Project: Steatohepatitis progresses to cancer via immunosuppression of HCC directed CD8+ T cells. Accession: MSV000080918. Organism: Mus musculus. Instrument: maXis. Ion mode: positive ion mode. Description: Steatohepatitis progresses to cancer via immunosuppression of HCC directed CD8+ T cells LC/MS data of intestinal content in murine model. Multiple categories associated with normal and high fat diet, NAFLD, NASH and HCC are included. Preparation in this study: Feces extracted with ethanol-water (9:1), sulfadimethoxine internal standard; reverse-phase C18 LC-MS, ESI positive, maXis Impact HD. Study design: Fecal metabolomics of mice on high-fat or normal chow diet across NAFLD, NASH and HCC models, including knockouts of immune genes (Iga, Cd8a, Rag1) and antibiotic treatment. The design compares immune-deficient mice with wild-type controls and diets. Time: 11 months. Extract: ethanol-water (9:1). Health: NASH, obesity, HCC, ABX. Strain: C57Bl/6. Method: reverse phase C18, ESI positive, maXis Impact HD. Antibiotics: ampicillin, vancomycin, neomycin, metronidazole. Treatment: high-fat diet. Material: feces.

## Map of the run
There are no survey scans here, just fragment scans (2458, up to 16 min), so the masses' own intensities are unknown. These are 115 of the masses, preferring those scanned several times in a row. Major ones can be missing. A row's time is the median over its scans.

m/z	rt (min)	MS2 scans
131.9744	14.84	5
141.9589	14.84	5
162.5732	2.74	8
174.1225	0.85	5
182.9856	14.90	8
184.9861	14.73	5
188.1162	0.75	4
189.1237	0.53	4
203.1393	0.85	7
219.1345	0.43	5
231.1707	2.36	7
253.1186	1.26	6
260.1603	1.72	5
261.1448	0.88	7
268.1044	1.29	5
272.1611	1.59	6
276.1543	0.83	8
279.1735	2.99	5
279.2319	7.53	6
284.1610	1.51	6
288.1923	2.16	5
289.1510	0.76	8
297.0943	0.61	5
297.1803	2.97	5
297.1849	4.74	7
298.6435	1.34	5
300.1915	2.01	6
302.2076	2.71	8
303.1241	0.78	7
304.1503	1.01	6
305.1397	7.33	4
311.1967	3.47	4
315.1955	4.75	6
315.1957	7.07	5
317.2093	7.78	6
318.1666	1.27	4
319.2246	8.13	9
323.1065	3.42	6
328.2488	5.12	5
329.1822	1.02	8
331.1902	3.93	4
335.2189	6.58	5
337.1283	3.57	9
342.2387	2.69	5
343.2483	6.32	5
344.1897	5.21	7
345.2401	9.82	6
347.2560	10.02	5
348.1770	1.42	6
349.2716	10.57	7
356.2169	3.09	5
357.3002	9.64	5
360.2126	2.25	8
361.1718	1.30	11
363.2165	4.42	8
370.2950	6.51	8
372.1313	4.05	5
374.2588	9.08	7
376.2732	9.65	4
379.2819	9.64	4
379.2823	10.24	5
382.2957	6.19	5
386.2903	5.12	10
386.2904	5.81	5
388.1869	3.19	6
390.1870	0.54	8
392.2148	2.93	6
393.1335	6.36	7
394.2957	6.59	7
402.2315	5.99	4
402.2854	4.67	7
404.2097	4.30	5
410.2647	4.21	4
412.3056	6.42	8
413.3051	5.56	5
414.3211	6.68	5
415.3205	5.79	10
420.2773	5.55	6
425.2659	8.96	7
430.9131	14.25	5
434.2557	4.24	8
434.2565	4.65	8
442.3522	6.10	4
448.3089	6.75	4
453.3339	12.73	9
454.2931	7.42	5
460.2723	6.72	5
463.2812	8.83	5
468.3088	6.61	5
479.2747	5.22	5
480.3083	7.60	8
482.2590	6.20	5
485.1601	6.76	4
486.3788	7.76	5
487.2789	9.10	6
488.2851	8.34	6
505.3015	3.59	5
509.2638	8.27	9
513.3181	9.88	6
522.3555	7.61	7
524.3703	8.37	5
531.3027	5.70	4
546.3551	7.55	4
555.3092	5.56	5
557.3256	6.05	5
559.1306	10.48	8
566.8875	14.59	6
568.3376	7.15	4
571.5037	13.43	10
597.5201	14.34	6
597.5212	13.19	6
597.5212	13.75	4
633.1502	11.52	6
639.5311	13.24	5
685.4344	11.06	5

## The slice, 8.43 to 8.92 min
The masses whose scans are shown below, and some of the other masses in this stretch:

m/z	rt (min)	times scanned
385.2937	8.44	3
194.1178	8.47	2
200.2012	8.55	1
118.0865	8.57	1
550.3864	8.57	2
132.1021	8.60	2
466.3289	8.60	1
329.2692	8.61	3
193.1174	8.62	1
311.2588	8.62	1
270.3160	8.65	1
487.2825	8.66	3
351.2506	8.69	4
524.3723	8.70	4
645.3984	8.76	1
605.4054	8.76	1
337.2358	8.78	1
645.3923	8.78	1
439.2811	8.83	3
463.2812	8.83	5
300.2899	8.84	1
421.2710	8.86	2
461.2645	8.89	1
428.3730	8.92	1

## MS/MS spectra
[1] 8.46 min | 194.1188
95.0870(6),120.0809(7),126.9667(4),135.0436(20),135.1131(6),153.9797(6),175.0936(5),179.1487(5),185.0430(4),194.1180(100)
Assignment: Ion formula probably C11H16NO2+. Confidence 0.51.
Chance of each structure for C11H15NO2 [M+H]+: 1,3-Benzodioxolylbutanamine, CCC(N)Cc1ccc2c(c1)OCO2 (11%); something else (89%)
Assigned peaks: 194.1180: C11H16NO2+ precursor; 135.0436: C8H7O2+; 120.0809: C8H10N+; 95.0870: C7H11+

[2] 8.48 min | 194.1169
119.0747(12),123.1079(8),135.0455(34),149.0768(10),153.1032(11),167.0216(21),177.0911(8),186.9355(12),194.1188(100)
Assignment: Ion formula probably C11H16NO2+.

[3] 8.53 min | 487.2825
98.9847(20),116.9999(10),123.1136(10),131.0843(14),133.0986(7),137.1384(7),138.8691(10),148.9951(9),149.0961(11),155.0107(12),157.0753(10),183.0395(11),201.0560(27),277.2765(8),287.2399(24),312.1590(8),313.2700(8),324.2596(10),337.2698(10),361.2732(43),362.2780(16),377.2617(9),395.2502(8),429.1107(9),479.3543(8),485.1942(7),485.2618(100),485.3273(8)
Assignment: Ion formula probably C25H44O7P+. A better scan would help confirm this. Confidence 0.74.
Assigned peaks: 361.2732: C23H37O3+; 287.2399: C20H31O+; 201.0560: C12H9O3+; 155.0107: C3H8O5P+; 149.0961: C10H13O+; 131.0843: C10H11+; 98.9847: H4O4P+

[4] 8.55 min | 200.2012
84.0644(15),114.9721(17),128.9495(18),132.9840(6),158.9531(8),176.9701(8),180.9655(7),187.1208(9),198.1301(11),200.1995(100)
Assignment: Ion formula probably C12H26NO+.

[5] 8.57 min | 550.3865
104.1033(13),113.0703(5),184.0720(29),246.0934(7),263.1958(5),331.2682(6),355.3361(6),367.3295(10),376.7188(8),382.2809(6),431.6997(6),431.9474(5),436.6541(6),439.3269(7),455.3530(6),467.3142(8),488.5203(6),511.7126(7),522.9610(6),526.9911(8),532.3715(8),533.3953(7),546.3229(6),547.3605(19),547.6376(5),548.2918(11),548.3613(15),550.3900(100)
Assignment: C28H57NO7P+; most likely C28H56NO7P as [M+H]+. No structure assigned.

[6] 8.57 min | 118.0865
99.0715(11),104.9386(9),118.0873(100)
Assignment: Ion formula probably C5H12NO2+. A better scan would help confirm this.

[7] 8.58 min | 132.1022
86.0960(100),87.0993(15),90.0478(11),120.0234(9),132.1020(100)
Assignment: Tentatively Leucine, CC(C)CC(N)C(=O)O or a related isomer (C6H13NO2, [M+H]+). A better scan would help confirm this. Confidence 0.67.
Assigned peaks: 132.1020: C6H14NO2+ precursor; 86.0960: C5H12N+

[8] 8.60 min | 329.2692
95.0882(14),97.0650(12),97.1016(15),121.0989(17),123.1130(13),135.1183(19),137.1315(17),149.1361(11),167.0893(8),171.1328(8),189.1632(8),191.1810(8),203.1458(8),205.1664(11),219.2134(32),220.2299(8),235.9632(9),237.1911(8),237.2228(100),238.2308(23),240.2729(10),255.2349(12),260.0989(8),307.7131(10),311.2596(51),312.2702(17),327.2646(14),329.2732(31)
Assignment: Probably MG 16:1, C19H36O4, as [M+H]+. Confidence 0.75.
Assigned peaks: 329.2732: C19H37O4+ precursor; 311.2596: C19H35O3+; 255.2349: C16H31O2+; 237.2228: C16H29O+; 219.2134: C16H27+; 137.1315: C10H17+; 135.1183: C10H15+; 97.1016: C7H13+; 97.0650: C6H9O+

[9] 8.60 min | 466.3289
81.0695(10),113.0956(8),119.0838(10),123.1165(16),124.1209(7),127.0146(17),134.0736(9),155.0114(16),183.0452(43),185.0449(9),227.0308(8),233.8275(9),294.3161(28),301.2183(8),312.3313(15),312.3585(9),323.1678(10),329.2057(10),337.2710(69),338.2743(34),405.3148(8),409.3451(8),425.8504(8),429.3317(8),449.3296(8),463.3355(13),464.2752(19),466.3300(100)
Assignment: A weak lead: LPE O-18:1, C23H48NO6P, [M+H]+. A better scan would help confirm this. Confidence 0.54.
Assigned peaks: 466.3300: C23H49NO6P+ precursor; 405.3148: C22H46O4P+; 337.2710: C21H37O3+; 301.2183: C20H29O2+; 294.3161: C20H40N+; 127.0146: C2H8O4P+; 123.1165: C9H15+; 113.0956: C7H13O+; 81.0695: C6H9+

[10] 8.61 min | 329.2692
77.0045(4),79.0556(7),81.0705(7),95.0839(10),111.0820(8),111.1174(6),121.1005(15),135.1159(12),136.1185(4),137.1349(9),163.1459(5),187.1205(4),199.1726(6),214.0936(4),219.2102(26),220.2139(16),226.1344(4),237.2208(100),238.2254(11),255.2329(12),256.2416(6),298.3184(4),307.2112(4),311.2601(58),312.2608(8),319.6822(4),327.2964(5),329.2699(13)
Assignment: Probably MG 16:1, C19H36O4, as [M+H]+. Confidence 0.75.
Assigned peaks: 329.2699: C19H37O4+ precursor; 311.2601: C19H35O3+; 255.2329: C16H31O2+; 237.2208: C16H29O+; 219.2102: C16H27+; 135.1159: C10H15+; 121.1005: C9H13+; 111.1174: C8H15+; 111.0820: C7H11O+; 81.0705: C6H9+; 79.0556: C6H7+

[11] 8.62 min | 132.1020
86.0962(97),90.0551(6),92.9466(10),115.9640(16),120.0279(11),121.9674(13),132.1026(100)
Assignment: Tentatively Leucine, CC(C)CC(N)C(=O)O or a related isomer (C6H13NO2, [M+H]+). Confidence 0.50. Likely class: Carboxylic acids and derivatives.
Assigned peaks: 132.1026: C6H14NO2+ precursor; 90.0551: C3H8NO2+; 86.0962: C5H12N+

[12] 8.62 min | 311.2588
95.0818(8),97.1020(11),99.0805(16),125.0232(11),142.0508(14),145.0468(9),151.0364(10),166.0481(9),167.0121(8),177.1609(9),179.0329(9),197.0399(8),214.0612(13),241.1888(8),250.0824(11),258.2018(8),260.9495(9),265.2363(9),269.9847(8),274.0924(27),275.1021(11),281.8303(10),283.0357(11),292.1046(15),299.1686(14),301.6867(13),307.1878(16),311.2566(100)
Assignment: Ion formula probably C19H35O3+. A better scan would help confirm this.

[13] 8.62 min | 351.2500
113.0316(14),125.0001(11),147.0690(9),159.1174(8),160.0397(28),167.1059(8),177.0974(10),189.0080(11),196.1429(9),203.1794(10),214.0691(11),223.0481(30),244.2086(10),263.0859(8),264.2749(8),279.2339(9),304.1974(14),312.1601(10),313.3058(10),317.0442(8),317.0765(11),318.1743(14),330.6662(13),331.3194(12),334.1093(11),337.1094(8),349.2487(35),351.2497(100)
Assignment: Appears at about the same time as scan 8, and the two masses fit one molecule, C19H36O4, as [M+H]+ there and [M+Na]+ here. Going by this scan only: Ion formula probably C21H35O4+. A better scan would help confirm this. Much of the strong signal is not assigned to this ion.

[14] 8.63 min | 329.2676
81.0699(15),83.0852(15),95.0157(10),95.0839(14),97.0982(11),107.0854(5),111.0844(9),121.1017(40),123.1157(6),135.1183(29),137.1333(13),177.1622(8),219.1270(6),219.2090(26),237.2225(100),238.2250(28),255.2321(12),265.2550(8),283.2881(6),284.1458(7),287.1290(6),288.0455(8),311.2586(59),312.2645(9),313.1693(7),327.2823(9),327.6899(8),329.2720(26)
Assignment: Probably MG 16:1, C19H36O4, as [M+H]+. Confidence 0.75.
Assigned peaks: 329.2720: C19H37O4+ precursor; 311.2586: C19H35O3+; 265.2550: C18H33O+; 255.2321: C16H31O2+; 237.2225: C16H29O+; 219.2090: C16H27+; 137.1333: C10H17+; 135.1183: C10H15+; 123.1157: C9H15+; 121.1017: C9H13+; 107.0854: C8H11+; 83.0852: C6H11+; 81.0699: C6H9+

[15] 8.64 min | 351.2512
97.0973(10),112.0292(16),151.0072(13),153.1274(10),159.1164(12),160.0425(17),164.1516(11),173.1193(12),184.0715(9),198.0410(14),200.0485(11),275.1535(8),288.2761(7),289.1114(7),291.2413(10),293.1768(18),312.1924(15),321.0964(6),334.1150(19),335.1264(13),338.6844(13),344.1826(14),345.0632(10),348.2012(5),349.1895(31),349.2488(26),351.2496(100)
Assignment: Appears at about the same time as scan 8, and together they fit one molecule, C19H36O4, as [M+H]+ there and [M+Na]+ here. From this scan alone: Ion formula probably C21H35O4+. A better scan would help confirm this.

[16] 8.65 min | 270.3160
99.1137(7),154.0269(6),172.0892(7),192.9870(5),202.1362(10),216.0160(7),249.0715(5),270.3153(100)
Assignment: Ion formula probably C18H40N+.

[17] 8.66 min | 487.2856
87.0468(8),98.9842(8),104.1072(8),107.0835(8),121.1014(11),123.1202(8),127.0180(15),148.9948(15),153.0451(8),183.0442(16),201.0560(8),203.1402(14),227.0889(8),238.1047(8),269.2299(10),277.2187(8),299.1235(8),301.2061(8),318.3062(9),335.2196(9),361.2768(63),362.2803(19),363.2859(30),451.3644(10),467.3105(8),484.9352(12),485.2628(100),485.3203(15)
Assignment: Ion formula probably C25H44O7P+. A better scan would help confirm this.

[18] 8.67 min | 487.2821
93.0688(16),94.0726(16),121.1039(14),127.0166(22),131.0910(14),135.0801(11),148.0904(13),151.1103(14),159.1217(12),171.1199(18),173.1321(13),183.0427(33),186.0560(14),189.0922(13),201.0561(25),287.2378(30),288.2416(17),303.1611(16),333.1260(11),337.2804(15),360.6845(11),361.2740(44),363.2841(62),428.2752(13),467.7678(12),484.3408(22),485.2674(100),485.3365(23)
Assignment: Ion formula probably C25H44O7P+. A better scan would help confirm this.

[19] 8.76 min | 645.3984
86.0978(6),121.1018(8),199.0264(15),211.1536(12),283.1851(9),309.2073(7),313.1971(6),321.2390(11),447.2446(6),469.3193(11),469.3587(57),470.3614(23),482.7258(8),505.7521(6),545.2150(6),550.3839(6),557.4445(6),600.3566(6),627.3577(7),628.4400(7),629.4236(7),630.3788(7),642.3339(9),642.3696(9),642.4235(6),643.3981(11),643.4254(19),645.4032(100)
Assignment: By mass alone: 121.1018 C9H13+, 86.0978 C5H12N+. No confident formula. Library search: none.

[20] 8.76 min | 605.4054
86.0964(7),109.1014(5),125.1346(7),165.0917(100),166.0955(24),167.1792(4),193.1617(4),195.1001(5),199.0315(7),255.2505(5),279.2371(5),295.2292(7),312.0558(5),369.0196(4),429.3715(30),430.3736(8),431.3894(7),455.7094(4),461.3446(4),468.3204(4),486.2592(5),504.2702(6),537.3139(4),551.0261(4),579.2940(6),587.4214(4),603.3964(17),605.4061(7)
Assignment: Ion formula probably C35H57O8+. Confidence 0.58.
Assigned peaks: 605.4061: C35H57O8+ precursor; 431.3894: C29H51O2+; 429.3715: C29H49O2+; 295.2292: C18H31O3+; 195.1001: C11H15O3+; 167.1792: C12H23+; 165.0917: C10H13O2+; 109.1014: C8H13+

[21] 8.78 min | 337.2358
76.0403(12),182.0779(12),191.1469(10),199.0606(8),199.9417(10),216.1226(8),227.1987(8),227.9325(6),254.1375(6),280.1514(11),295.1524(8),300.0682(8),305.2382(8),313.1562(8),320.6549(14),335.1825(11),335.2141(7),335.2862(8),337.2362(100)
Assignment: Ion formula probably C18H34NaO4+. Another ion of the same compound would help confirm this.

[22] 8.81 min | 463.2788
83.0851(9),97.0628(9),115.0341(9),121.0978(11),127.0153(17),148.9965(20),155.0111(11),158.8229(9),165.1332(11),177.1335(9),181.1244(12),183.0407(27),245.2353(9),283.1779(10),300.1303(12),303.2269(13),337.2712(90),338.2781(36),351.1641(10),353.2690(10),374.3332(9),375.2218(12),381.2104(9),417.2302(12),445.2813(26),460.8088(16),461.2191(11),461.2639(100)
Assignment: Ion formula probably C23H44O7P+. A better scan would help confirm this.

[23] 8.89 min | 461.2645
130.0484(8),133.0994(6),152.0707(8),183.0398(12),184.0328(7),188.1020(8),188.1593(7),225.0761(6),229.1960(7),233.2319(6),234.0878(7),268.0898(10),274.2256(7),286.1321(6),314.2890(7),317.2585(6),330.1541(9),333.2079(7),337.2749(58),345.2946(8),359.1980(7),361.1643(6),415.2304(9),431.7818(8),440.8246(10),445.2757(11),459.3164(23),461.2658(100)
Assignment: Composition C21H43NaO7P+; not identified further. Another ion of the same compound would help confirm this.

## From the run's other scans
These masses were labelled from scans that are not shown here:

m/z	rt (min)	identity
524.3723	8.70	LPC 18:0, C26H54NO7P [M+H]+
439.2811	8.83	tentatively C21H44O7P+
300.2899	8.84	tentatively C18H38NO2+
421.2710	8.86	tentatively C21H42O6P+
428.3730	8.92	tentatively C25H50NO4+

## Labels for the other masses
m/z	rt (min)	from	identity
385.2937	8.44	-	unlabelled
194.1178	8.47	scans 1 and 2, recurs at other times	tentatively C11H16NO2+ (perhaps background, or a peak's tail)
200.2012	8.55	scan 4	tentatively C12H26NO+
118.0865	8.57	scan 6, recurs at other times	tentatively C5H12NO2+ (perhaps background, or a peak's tail)
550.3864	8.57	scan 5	probably C28H56NO7P [M+H]+
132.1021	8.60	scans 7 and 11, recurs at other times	tentatively Leucine or an isomer, C6H13NO2 [M+H]+ (perhaps background, or a peak's tail)
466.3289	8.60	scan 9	tentatively LPE O-18:1, C23H48NO6P [M+H]+
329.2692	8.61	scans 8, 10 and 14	likely MG 16:1, C19H36O4 [M+H]+
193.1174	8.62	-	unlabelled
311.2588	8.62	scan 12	tentatively C19H35O3+
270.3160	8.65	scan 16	tentatively C18H40N+
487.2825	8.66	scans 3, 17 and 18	tentatively C25H44O7P+
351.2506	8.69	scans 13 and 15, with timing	tentatively C21H35O4+ (the spectrum may be mixed), though it may just be [M+Na]+ of the molecule that gives 329.2692 (likely MG 16:1)
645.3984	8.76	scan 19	unlabelled
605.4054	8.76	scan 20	tentatively C35H57O8+
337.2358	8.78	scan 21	tentatively C18H34NaO4+
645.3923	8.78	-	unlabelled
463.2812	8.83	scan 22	tentatively C23H44O7P+
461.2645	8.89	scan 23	probably C21H43NaO7P+